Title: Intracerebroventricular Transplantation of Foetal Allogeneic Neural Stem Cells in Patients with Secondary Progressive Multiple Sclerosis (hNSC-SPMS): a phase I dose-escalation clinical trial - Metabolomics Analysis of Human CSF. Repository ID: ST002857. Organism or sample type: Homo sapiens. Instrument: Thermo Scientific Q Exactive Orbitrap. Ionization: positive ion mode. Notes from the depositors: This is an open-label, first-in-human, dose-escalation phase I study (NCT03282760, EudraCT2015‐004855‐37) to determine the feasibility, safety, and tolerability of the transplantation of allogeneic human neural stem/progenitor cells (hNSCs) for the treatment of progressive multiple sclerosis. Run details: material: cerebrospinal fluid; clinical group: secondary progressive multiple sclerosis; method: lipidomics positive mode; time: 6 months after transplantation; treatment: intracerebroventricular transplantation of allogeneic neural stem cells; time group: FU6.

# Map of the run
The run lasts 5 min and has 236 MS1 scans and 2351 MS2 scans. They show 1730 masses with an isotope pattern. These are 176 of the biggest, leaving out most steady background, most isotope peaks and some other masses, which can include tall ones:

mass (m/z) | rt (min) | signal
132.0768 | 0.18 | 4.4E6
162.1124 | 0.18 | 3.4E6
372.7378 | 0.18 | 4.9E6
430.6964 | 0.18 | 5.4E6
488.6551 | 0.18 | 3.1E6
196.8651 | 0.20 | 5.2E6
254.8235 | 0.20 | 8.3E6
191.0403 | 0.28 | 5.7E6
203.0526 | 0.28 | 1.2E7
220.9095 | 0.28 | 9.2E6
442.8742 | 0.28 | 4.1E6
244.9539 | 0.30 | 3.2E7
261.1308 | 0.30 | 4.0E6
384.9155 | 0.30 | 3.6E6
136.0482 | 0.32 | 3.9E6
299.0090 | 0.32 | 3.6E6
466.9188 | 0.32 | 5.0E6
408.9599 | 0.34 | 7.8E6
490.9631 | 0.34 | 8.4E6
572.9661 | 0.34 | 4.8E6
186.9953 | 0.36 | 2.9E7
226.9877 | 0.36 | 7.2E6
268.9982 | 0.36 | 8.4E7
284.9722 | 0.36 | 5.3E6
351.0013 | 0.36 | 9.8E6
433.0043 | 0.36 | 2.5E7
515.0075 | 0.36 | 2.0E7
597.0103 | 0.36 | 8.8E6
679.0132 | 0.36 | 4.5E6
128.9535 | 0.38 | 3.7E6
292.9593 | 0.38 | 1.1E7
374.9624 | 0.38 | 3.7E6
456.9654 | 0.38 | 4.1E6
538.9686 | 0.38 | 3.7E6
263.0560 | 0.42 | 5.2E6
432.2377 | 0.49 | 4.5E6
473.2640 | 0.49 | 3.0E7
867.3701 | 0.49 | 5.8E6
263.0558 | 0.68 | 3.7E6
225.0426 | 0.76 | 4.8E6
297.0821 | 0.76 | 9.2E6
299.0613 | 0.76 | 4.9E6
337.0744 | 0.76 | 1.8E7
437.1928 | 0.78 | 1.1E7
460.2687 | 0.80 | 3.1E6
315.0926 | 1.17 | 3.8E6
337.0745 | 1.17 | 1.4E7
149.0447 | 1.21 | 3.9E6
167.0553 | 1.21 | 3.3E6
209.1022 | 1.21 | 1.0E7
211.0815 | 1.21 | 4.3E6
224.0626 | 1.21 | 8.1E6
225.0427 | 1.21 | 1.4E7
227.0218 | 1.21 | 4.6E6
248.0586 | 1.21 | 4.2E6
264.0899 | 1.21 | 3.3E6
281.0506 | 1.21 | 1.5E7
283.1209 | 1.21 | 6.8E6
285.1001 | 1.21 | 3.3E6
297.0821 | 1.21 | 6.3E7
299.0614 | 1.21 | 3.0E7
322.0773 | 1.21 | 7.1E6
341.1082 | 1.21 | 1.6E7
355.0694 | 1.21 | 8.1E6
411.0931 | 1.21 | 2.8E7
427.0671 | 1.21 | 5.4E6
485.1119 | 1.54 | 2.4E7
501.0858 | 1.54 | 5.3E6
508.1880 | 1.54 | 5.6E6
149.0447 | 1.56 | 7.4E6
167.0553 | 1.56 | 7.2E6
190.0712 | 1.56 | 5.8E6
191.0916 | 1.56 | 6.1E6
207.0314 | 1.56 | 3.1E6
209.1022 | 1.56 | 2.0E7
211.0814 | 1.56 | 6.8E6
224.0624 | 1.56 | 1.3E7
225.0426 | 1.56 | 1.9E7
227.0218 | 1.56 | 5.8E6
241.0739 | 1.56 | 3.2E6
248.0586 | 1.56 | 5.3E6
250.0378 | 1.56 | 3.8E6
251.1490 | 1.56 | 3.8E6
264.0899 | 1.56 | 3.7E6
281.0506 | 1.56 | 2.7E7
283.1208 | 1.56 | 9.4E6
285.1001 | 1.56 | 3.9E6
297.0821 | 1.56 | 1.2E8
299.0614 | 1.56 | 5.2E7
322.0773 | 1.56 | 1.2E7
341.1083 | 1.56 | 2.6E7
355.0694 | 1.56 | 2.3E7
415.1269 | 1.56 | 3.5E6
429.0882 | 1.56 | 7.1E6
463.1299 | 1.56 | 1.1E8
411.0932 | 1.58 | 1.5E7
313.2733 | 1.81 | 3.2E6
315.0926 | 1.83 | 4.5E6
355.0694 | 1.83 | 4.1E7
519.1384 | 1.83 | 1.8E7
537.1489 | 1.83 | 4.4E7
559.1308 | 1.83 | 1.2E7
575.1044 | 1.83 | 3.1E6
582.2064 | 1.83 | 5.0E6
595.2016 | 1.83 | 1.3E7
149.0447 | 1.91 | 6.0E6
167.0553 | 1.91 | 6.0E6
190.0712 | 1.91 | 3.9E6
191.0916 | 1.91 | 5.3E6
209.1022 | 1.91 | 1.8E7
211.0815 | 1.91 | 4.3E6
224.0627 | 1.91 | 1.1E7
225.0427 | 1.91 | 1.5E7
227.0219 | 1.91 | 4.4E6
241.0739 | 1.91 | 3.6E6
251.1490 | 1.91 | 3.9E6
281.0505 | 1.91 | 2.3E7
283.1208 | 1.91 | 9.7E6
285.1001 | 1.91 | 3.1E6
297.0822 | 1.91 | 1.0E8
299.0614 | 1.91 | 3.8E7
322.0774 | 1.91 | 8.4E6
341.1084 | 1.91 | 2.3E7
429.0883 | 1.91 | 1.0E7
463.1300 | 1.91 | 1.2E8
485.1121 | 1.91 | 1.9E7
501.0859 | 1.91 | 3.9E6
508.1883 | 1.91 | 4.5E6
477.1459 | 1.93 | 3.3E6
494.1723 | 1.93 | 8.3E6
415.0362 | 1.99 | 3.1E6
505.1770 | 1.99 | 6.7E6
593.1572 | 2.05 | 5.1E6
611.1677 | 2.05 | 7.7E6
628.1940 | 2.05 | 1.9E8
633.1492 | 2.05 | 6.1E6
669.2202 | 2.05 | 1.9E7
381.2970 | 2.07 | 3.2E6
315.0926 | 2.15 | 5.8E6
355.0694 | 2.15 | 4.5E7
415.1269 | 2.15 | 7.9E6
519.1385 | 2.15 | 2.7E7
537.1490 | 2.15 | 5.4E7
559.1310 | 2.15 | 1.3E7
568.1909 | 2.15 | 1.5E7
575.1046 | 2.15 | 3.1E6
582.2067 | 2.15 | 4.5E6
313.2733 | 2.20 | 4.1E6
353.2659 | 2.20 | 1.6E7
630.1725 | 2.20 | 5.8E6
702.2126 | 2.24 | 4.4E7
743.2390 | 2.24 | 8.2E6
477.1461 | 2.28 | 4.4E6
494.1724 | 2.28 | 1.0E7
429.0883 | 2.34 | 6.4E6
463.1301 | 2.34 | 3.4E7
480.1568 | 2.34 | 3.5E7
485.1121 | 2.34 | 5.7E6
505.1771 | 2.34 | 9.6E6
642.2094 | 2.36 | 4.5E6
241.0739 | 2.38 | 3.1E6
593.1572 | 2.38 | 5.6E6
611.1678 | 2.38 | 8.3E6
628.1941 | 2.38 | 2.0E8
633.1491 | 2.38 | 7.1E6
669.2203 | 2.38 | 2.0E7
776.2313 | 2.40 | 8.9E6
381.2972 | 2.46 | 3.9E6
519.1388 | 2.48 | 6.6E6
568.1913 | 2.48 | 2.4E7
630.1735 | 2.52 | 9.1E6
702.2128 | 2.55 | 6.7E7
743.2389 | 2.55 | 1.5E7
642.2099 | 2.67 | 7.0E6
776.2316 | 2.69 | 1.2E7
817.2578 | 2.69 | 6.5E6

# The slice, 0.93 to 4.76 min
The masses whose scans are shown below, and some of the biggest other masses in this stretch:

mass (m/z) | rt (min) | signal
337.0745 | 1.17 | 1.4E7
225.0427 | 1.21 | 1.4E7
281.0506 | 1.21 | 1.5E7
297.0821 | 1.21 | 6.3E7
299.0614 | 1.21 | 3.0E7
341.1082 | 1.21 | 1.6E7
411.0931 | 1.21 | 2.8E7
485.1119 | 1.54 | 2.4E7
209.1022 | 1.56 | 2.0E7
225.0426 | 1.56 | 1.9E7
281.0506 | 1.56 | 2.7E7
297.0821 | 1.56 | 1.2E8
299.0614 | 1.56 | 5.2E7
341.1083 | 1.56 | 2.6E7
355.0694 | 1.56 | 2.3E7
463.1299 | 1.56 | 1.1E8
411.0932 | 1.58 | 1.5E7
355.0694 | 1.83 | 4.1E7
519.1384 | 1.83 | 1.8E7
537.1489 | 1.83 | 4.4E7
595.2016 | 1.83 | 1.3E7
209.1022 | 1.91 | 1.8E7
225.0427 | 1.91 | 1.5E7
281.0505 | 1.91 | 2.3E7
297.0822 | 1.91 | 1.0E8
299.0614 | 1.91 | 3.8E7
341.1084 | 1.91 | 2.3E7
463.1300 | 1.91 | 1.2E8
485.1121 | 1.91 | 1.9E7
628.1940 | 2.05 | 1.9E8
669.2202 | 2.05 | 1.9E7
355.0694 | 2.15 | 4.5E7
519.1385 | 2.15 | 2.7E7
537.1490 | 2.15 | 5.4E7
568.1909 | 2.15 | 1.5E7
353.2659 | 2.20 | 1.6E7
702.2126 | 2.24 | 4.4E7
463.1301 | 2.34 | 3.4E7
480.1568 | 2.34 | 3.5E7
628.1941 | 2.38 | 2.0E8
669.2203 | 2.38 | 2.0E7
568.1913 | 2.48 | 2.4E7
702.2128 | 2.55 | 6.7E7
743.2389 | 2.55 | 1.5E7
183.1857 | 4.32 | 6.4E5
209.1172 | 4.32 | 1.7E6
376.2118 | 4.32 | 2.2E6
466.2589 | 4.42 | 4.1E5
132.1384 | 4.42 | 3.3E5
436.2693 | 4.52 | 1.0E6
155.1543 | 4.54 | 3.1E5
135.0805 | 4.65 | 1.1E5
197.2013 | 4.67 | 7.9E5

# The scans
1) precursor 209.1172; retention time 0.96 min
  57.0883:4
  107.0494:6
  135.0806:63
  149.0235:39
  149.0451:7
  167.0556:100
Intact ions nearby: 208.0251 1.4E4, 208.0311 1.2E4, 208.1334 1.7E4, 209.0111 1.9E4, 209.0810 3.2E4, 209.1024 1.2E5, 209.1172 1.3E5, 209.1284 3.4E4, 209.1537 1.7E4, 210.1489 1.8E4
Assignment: The ion is C12H17O3+. Possibly formed in the source. Some main peaks are unassigned, so the spectrum may be mixed. The spectrum may be mixed.

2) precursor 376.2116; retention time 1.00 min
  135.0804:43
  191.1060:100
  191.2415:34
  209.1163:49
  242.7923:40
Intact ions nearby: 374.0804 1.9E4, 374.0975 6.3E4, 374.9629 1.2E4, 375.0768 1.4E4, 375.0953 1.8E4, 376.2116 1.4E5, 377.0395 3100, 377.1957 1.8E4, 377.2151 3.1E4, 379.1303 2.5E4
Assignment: Likely Bisphenol A (2,3-dihydroxypropyl) glycidyl ether, CC(C)(c1ccc(OCC(O)CO)cc1)c1ccc(OCC2CO2)cc1 (C21H26O5, [M+NH4]+).

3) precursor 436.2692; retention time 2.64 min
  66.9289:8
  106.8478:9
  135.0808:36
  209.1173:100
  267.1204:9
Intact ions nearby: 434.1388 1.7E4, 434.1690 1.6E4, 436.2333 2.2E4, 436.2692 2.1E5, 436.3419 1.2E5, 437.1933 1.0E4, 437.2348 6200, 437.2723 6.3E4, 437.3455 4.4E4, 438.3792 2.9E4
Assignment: Ion formula probably C24H38NO6+.
Fragment ions: 209.1173 C12H17O3+; 135.0808 C9H11O+

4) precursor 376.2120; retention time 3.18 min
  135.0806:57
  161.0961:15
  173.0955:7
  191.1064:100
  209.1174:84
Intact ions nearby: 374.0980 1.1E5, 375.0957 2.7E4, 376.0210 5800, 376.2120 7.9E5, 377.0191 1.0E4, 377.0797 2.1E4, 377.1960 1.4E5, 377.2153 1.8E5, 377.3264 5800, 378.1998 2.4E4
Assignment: Neutral formula C21H26O5 ([M+NH4]+); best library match Bisphenol A (2,3-dihydroxypropyl) glycidyl ether, SMILES CC(C)(c1ccc(OCC(O)CO)cc1)c1ccc(OCC2CO2)cc1.
Fragment ions: 209.1174 C12H17O3+; 191.1064 C12H15O2+; 161.0961 C11H13O+; 135.0806 C9H11O+

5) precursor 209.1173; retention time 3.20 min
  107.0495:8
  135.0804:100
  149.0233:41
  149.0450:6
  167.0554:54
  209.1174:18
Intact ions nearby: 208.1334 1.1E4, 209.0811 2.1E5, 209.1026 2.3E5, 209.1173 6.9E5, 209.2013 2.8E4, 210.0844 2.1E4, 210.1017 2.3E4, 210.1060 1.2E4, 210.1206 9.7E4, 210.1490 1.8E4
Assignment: Comes out with scan 4, whose fragments include this mass, so it may be a piece formed before the scan. Without that clue: The ion is C12H17O3+. Possibly formed in the source.
Fragment ions: 209.1174 precursor; 135.0804 C9H11O+ (loss of C3H6O2); 107.0495 C7H7O+

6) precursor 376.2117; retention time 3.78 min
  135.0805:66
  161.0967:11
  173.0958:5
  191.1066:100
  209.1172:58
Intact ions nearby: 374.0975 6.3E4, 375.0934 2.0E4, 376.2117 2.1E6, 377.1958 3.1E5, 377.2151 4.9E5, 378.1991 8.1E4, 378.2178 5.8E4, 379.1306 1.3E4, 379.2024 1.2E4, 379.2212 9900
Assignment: [M+NH4]+ of Bisphenol A (2,3-dihydroxypropyl) glycidyl ether (C21H26O5); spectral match. CC(C)(c1ccc(OCC(O)CO)cc1)c1ccc(OCC2CO2)cc1.
Fragment ions: 209.1172 C12H17O3+; 191.1066 C12H15O2+; 173.0958 C12H13O+; 161.0967 C11H13O+; 135.0805 C9H11O+

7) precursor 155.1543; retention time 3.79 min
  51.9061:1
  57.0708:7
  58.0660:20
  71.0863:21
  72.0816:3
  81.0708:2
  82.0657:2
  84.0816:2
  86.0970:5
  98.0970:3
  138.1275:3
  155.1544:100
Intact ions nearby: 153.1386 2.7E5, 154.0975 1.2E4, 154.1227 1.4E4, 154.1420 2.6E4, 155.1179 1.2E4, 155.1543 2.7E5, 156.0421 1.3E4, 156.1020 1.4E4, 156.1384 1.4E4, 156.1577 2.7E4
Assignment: Likely formula C9H18N2 ([M+H]+, ion C9H19N2+).
Fragment ions: 155.1544 precursor; 138.1275 C9H16N+ (loss of NH3); 98.0970 C6H12N+ (loss of C3H7N); 86.0970 C5H12N+ (loss of C4H7N); 84.0816 C5H10N+ (loss of C4H9N); 82.0657 C5H8N+ (loss of C4H11N); 81.0708 C6H9+ (loss of C3H10N2); 72.0816 C4H10N+ (loss of C5H9N); 71.0863 C5H11+ (loss of C4H8N2); 58.0660 C3H8N+ (loss of C6H11N); 57.0708 C4H9+ (loss of C5H10N2)

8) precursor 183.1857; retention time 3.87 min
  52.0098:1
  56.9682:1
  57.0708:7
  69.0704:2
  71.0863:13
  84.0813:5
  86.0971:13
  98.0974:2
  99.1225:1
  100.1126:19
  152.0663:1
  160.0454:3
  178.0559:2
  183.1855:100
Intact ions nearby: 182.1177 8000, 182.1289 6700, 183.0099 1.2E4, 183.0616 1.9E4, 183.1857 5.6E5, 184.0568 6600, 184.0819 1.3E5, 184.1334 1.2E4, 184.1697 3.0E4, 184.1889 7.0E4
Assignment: The ion is C11H23N2+.
Fragment ions: 183.1855 precursor; 100.1126 C6H14N+ (loss of C5H9N); 98.0974 C6H12N+ (loss of C5H11N); 86.0971 C5H12N+ (loss of C6H11N); 84.0813 C5H10N+ (loss of C6H13N); 71.0863 C5H11+; 69.0704 C5H9+; 57.0708 C4H9+

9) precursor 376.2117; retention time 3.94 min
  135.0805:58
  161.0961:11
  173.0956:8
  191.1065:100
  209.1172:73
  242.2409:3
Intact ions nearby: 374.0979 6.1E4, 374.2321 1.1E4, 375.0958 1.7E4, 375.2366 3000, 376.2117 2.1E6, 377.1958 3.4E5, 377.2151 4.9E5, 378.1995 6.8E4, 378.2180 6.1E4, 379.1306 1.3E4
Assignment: Putatively Bisphenol A (2,3-dihydroxypropyl) glycidyl ether (C21H26O5, [M+NH4]+): CC(C)(c1ccc(OCC(O)CO)cc1)c1ccc(OCC2CO2)cc1.
Fragment ions: 209.1172 C12H17O3+; 191.1065 C12H15O2+; 161.0961 C11H13O+; 135.0805 C9H11O+

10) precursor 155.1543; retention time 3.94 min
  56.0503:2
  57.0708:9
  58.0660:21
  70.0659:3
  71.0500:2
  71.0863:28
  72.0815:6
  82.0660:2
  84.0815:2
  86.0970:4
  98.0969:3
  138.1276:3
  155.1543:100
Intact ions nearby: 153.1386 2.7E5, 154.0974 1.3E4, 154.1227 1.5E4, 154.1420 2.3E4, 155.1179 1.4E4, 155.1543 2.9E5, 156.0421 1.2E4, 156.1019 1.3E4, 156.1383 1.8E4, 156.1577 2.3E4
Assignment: Likely formula C9H18N2 ([M+H]+, ion C9H19N2+).
Fragment ions: 155.1543 precursor; 138.1276 C9H16N+ (loss of NH3); 98.0969 C6H12N+ (loss of C3H7N); 86.0970 C5H12N+ (loss of C4H7N); 84.0815 C5H10N+ (loss of C4H9N); 82.0660 C5H8N+ (loss of C4H11N); 72.0815 C4H10N+ (loss of C5H9N); 71.0863 C5H11+ (loss of C4H8N2); 70.0659 C4H8N+ (loss of C5H11N); 58.0660 C3H8N+ (loss of C6H11N); 57.0708 C4H9+ (loss of C5H10N2); 56.0503 C3H6N+ (loss of C6H13N)

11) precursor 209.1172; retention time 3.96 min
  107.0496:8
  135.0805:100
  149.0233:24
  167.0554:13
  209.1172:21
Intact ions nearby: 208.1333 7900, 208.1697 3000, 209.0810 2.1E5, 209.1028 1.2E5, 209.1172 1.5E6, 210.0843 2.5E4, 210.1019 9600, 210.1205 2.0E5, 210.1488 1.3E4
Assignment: This mass peaks at the same time as that of scan 4, which has this ion among its fragments, so it may be a piece formed before the scan. Going by this scan only: The ion is C12H17O3+. Possibly formed in the source.
Fragment ions: 209.1172 precursor; 135.0805 C9H11O+ (loss of C3H6O2); 107.0496 C7H7O+

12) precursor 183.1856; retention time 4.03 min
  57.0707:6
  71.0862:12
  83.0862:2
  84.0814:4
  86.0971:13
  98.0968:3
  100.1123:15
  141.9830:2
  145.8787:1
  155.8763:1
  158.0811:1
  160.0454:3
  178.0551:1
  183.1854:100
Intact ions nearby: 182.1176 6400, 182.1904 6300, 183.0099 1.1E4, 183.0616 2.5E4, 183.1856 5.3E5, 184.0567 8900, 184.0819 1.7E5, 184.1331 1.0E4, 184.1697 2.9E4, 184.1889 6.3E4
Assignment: The ion is C11H23N2+.
Fragment ions: 183.1854 precursor; 100.1123 C6H14N+ (loss of C5H9N); 98.0968 C6H12N+ (loss of C5H11N); 86.0971 C5H12N+ (loss of C6H11N); 84.0814 C5H10N+ (loss of C6H13N); 83.0862 C6H11+; 71.0862 C5H11+; 57.0707 C4H9+

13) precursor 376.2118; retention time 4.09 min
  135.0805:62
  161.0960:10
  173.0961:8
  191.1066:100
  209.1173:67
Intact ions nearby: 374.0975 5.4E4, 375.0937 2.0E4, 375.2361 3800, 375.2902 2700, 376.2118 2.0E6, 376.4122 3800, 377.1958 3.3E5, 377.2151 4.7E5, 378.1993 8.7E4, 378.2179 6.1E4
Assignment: [M+NH4]+, C21H26O5, CC(C)(c1ccc(OCC(O)CO)cc1)c1ccc(OCC2CO2)cc1, Bisphenol A (2,3-dihydroxypropyl) glycidyl ether [level 2].
Fragment ions: 209.1173 C12H17O3+; 191.1066 C12H15O2+; 173.0961 C12H13O+; 161.0960 C11H13O+; 135.0805 C9H11O+

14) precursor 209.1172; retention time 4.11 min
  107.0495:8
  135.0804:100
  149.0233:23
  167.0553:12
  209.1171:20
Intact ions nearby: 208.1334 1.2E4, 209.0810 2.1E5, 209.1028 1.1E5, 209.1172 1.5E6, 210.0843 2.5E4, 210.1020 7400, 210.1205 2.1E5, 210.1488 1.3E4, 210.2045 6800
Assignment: This mass peaks at the same time as that of scan 4, which has this ion among its fragments, so it may be a piece formed before the scan. Without that clue: The ion is C12H17O3+. Possibly formed in the source.
Fragment ions: 209.1171 precursor; 135.0804 C9H11O+ (loss of C3H6O2); 107.0495 C7H7O+

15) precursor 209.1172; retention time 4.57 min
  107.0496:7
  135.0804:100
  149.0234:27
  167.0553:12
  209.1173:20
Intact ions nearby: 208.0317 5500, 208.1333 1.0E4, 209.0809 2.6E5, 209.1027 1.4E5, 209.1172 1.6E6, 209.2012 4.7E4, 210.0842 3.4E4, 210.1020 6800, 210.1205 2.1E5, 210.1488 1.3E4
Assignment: This mass peaks at the same time as that of scan 4, which has this ion among its fragments, so it may be a piece broken off in the ion source. From this scan alone: The ion is C12H17O3+. Possibly formed in the source.
Fragment ions: 209.1173 precursor; 135.0804 C9H11O+ (loss of C3H6O2); 107.0496 C7H7O+

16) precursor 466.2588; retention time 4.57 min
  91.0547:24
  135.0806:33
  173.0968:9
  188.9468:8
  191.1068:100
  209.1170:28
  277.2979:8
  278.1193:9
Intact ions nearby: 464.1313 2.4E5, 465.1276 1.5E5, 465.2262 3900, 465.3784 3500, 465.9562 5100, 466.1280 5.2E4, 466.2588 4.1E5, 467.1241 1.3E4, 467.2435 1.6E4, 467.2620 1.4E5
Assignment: Likely formula C28H32O5 ([M+NH4]+, ion C28H36NO5+). Likely class: Benzene and substituted derivatives.
Fragment ions: 278.1193 C18H16NO2+; 209.1170 C12H17O3+; 191.1068 C12H15O2+; 173.0968 C12H13O+; 135.0806 C9H11O+; 91.0547 C7H7+
Chance of each structure for C28H32O5 [M+NH4]+: CC(C)(c1ccc(OCC(O)COCc2ccccc2)cc1)c1ccc(OCC2CO2)cc1 (in silico) (0.19); not listed (0.81)

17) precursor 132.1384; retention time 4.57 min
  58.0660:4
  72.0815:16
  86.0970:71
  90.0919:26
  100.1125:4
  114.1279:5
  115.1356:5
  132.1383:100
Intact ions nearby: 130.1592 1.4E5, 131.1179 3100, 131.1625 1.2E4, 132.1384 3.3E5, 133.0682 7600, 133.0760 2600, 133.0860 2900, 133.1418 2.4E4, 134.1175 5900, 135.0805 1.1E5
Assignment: The ion is C7H18NO+. Likely class: Organonitrogen compounds.
Fragment ions: 132.1383 precursor; 114.1279 C7H16N+ (loss of H2O); 100.1125 C6H14N+ (loss of CH4O); 90.0919 C4H12NO+ (loss of C3H6); 86.0970 C5H12N+ (loss of C2H6O); 72.0815 C4H10N+ (loss of C3H8O); 58.0660 C3H8N+ (loss of C4H10O)

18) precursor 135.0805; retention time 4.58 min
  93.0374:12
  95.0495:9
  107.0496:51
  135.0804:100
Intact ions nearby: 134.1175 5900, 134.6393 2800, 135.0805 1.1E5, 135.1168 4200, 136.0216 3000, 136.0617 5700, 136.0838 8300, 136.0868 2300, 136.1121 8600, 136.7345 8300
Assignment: The ion is C9H11O+.
Fragment ions: 135.0804 precursor; 107.0496 C7H7O+ (loss of C2H4); 95.0495 C6H7O+ (loss of C3H4)
Chance of each structure: 1-phenoxypropan-2-ol, CC(O)COc1ccccc1 as [M+H-H2O]+ (0.15); anol, CC=Cc1ccc(O)cc1 as [M+H]+ (0.05); not listed (0.80)

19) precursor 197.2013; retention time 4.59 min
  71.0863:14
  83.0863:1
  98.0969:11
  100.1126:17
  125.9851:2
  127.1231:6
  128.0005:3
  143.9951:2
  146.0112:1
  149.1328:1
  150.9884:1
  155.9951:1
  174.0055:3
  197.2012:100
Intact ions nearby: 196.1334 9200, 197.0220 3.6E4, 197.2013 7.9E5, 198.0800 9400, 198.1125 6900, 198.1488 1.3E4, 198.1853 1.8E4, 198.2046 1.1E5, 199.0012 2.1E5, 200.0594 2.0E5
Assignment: The ion is C12H25N2+.
Fragment ions: 197.2012 precursor; 127.1231 C7H15N2+ (loss of C5H10); 100.1126 C6H14N+ (loss of C6H11N); 98.0969 C6H12N+ (loss of C6H13N); 83.0863 C6H11+; 71.0863 C5H11+

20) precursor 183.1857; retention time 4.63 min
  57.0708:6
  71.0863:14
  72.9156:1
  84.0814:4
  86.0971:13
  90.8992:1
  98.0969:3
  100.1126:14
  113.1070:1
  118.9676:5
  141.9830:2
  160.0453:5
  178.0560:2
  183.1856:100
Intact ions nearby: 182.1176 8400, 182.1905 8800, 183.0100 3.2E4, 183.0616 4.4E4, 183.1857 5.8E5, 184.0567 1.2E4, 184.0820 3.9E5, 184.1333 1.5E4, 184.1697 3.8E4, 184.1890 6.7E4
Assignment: The ion is C11H23N2+.
Fragment ions: 183.1856 precursor; 113.1070 C6H13N2+ (loss of C5H10); 100.1126 C6H14N+ (loss of C5H9N); 98.0969 C6H12N+ (loss of C5H11N); 86.0971 C5H12N+ (loss of C6H11N); 84.0814 C5H10N+ (loss of C6H13N); 71.0863 C5H11+; 57.0708 C4H9+

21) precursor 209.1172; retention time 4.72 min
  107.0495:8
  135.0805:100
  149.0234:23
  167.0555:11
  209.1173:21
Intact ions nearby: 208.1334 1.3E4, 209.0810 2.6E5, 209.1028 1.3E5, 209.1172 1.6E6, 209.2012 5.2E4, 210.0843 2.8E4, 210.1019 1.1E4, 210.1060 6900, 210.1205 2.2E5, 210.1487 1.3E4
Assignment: This mass peaks at the same time as that of scan 4, which has this ion among its fragments, so it may be a piece broken off in the ion source. Without that clue: The ion is C12H17O3+. Possibly formed in the source.
Fragment ions: 209.1173 precursor; 135.0805 C9H11O+ (loss of C3H6O2); 107.0495 C7H7O+

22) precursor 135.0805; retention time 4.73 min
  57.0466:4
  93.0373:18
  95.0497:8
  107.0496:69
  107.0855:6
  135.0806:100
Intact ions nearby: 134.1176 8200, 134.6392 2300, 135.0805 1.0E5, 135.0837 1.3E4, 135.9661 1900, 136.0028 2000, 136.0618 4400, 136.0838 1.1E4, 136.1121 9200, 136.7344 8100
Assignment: The ion is C9H11O+.
Fragment ions: 135.0806 precursor; 107.0855 C8H11+ (loss of CO); 107.0496 C7H7O+ (loss of C2H4); 95.0497 C6H7O+ (loss of C3H4)
Chance of each structure: 1-phenoxypropan-2-ol, CC(O)COc1ccccc1 as [M+H-H2O]+ (0.15); anol, CC=Cc1ccc(O)cc1 as [M+H]+ (0.05); not listed (0.80)

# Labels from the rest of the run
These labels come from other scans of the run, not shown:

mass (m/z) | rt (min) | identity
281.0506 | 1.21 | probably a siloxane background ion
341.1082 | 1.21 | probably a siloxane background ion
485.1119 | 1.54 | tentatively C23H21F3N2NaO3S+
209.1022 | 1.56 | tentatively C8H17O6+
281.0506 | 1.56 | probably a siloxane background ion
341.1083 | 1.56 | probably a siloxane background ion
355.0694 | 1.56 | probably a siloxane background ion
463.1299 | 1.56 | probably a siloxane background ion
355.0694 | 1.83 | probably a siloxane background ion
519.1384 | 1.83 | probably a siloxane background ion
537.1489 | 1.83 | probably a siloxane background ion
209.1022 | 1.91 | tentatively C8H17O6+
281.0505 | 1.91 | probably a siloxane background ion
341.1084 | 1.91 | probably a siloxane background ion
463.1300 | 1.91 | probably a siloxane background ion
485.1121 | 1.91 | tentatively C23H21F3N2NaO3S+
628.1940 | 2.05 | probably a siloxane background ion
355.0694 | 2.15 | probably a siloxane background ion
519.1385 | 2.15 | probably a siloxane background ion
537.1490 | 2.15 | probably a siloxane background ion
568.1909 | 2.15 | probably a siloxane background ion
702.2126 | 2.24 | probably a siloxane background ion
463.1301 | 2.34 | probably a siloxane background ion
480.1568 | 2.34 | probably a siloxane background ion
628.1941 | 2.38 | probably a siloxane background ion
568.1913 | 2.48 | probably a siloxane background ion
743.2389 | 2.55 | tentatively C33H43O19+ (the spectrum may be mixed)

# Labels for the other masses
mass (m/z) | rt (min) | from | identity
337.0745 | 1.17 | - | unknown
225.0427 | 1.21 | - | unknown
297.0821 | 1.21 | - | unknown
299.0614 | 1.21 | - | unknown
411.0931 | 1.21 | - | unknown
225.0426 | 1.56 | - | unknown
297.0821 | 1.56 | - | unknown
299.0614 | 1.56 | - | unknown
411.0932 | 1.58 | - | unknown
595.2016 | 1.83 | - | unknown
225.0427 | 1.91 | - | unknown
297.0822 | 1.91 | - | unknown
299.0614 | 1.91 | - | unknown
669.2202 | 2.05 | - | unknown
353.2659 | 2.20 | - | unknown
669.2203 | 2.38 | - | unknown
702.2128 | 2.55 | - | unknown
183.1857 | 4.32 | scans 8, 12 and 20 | C11H23N2+
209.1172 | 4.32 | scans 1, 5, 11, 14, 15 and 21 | probably C12H17O3+ (the spectrum may be mixed)
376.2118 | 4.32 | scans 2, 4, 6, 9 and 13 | likely Bisphenol A (2,3-dihydroxypropyl) glycidyl ether, C21H26O5 [M+NH4]+, usually a lab contaminant
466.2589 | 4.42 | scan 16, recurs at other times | probably C28H32O5 [M+NH4]+ (perhaps background, or a peak's tail)
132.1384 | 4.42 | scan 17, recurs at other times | C7H18NO+ (perhaps background, or a peak's tail)
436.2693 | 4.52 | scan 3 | tentatively C24H38NO6+
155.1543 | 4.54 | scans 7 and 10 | probably C9H18N2 [M+H]+
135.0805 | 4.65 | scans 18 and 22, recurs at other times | C9H11O+ (perhaps background, or a peak's tail)
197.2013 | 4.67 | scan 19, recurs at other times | C12H25N2+ (perhaps background, or a peak's tail)